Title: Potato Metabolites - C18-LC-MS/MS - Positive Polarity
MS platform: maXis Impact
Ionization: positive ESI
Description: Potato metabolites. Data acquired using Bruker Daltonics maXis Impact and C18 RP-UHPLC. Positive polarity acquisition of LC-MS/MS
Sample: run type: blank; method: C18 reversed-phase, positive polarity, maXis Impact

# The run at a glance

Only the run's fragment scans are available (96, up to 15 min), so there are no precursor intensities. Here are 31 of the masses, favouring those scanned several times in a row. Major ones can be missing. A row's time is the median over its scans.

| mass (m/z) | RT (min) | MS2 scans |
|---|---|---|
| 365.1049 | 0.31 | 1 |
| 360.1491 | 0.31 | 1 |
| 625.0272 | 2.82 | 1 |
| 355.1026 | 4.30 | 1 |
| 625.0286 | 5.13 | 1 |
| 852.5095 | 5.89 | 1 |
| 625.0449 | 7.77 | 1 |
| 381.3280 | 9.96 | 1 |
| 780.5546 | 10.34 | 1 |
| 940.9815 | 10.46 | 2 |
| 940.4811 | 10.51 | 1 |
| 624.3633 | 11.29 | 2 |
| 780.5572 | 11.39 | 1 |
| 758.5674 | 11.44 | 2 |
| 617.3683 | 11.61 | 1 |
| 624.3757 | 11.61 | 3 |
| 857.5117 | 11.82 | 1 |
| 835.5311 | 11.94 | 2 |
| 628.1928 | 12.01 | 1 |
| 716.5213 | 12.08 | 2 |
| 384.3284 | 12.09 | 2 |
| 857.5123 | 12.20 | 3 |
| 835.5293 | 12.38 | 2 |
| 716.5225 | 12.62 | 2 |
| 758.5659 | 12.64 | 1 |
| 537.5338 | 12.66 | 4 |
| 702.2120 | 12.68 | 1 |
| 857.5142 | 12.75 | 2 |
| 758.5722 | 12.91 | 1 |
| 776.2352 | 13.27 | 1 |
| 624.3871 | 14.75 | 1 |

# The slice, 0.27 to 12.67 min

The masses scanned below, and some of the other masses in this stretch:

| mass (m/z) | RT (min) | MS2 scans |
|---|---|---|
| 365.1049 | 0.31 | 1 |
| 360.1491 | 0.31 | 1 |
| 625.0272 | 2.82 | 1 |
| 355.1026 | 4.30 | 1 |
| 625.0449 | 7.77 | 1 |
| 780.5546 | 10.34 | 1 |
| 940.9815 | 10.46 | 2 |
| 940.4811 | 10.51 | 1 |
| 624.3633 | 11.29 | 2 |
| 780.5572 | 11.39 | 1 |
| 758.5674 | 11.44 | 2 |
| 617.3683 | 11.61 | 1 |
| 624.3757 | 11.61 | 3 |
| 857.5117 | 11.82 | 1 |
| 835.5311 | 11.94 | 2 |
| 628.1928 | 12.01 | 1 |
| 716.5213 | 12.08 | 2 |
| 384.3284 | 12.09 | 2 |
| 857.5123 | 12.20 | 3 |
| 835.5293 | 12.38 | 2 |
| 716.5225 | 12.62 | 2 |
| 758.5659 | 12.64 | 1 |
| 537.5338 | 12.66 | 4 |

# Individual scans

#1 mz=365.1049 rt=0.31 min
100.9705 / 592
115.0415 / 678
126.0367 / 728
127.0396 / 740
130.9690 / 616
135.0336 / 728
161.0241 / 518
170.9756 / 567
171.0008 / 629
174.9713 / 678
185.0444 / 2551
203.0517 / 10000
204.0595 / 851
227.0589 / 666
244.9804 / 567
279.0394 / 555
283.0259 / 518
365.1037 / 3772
Ion formula C12H22NaO11+; adduct and structure open. Confidence 0.99.
Peak assignments:
365.1037 = C12H22NaO11+ (precursor)
283.0259 = C6H12NaO11+ loss of C6H10
203.0517 = C6H12NaO6+
185.0444 = C8H9O5+
161.0241 = C9H5O3+
127.0396 = C6H7O3+

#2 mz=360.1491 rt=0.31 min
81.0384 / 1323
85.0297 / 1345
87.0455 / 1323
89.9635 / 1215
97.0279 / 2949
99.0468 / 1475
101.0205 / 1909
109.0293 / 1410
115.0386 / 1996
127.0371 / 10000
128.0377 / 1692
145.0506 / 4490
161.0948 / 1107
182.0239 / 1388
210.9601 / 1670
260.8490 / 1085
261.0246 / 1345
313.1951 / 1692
Likely formula C12H22O11 ([M+NH4]+, ion C12H26NO11+). Much of the strong signal is not assigned to this ion.

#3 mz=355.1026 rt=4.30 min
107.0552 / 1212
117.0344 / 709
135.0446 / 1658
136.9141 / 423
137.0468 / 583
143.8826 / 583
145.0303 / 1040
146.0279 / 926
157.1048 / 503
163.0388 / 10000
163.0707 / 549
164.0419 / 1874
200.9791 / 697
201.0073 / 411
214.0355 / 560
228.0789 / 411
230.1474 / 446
Ion formula C16H19O9+; adduct and structure open. Confidence 1.00.
Candidates for C16H18O9 [M+H]+, with the chance of each:
Chlorogenic Acid, O=C(C=Cc1ccc(O)c(O)c1)OC1CC(O)(C(=O)O)CC(O)C1O 24%
O=COC1(O)CC(O)C(O)C(OC(=O)C=Cc2ccc(O)c(O)c2)C1 6%
Cryptochlorogenic acid, O=C(C=Cc1ccc(O)c(O)c1)OC1C(O)CC(O)(C(=O)O)CC1O 5%
O=C(O)C1(O)CC(O)C(O)(C(=O)C=Cc2ccc(O)c(O)c2)C(O)C1 4%
O=C(C=Cc1ccc(O)c(O)c1)OC1CC(O)CC(O)(C(=O)O)C1O 4%
not listed 57%
Peak assignments:
163.0388 = C9H7O3+
135.0446 = C8H7O2+
117.0344 = C8H5O+

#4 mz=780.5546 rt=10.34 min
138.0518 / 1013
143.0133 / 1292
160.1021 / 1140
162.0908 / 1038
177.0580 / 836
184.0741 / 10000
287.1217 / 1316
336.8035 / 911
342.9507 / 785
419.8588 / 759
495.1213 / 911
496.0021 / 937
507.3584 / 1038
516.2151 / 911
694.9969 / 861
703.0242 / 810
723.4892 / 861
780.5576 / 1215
[M+H]+ of PC 36:5, C44H78NO8P (rule-based lipid annotation).
Peak assignments:
780.5576 = C44H79NO8P+ (precursor)
507.3584 = C30H52O4P+
184.0741 = C5H15NO4P+
162.0908 = C10H12NO+

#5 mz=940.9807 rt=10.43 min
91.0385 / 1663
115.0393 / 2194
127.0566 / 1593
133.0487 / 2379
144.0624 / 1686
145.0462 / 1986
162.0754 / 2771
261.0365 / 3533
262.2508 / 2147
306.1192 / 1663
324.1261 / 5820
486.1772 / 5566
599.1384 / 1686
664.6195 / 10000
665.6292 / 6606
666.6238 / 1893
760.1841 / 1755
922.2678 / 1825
Fragments with one fitting formula: 115.0393 C5H7O3+, 91.0385 C3H7O3+.

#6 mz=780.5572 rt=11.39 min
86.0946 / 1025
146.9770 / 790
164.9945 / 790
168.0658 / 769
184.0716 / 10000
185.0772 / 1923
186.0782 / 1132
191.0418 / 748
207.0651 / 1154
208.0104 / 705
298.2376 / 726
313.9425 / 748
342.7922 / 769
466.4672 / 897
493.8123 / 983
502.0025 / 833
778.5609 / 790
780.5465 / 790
Tentative composition C44H79NO8P+. Confidence 0.74. Likely class: Glycerophospholipids.
Peak assignments:
780.5465 = C44H79NO8P+ (precursor)
298.2376 = C17H32NO3+
207.0651 = C11H11O4+
168.0658 = C8H10NO3+
164.9945 = C4H6O5P+

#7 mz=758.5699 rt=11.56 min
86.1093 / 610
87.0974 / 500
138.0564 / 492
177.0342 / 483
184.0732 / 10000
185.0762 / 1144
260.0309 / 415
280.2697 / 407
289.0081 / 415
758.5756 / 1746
Level 3: PC 34:2 | C42H80NO8P | [M+H]+.
Peak assignments:
758.5756 = C42H81NO8P+ (precursor)
260.0309 = C9H11NO6P+
184.0732 = C5H15NO4P+

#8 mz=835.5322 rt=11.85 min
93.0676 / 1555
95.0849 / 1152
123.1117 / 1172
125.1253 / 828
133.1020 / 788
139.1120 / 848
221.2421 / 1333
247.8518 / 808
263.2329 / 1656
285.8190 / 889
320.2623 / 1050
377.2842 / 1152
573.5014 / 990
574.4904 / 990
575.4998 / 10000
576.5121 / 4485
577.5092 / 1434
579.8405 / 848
Likely formula C43H79O13P ([M+H]+, ion C43H80O13P+). Confidence 0.74. Likely class: Glycerophospholipids.
Peak assignments:
576.5121 = C37H68O4+•
575.4998 = C37H67O4+
139.1120 = C9H15O+
133.1020 = C10H13+
95.0849 = C7H11+

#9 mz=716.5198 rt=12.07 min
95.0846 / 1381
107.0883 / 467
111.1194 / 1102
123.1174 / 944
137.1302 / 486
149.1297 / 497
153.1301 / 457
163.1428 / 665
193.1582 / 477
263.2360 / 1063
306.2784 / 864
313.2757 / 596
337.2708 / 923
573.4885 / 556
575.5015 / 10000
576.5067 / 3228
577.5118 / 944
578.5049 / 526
PE 34:2, C39H74NO8P, [M+H]+; phosphatidylethanolamine by its class-specific fragments.
Peak assignments:
575.5015 = C37H67O4+
573.4885 = C37H65O4+
306.2784 = C20H36NO+
263.2360 = C18H31O+
193.1582 = C13H21O+
123.1174 = C9H15+
95.0846 = C7H11+

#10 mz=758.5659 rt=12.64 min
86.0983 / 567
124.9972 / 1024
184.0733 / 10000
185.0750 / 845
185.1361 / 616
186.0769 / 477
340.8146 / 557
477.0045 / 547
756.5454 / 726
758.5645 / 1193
Fragments are those of a phosphatidylcholine. Mass fits PC 34:2, C42H80NO8P, as [M+H]+.
Peak assignments:
758.5645 = C42H81NO8P+ (precursor)
186.0769 = C8H12NO4+
184.0733 = C5H15NO4P+

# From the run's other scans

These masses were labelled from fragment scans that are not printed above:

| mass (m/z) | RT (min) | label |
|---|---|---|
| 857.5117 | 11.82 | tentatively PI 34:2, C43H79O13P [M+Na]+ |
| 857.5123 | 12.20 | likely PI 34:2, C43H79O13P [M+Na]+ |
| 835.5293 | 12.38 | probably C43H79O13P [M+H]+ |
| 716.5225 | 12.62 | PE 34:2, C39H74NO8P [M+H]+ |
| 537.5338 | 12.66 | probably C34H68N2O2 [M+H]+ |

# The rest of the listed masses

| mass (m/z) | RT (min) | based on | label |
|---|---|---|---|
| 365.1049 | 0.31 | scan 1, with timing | probably [M+Na]+ of the molecule that gives 360.1491 (C12H22O11) |
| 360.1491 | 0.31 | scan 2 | probably C12H22O11 [M+NH4]+ (the spectrum may be mixed) |
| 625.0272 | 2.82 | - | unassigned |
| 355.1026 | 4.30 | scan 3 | C16H19O9+ |
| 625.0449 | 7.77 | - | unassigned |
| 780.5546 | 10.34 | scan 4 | PC 36:5, C44H78NO8P [M+H]+ |
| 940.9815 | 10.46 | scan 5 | unassigned |
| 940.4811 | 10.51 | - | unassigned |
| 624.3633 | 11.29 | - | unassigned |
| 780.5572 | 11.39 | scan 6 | tentatively C44H79NO8P+ |
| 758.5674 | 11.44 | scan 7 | PC 34:2, C42H80NO8P [M+H]+ |
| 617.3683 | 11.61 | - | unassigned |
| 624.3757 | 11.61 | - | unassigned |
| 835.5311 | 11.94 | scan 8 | probably C43H79O13P [M+H]+ |
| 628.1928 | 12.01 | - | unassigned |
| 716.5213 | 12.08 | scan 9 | PE 34:2, C39H74NO8P [M+H]+ |
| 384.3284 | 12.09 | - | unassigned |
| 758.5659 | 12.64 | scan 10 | PC 34:2, C42H80NO8P [M+H]+ |

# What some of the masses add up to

- At 0.31 min, 2 masses probably come from one molecule, C12H22O11: 360.1491 [M+NH4]+ and 365.1049 [M+Na]+.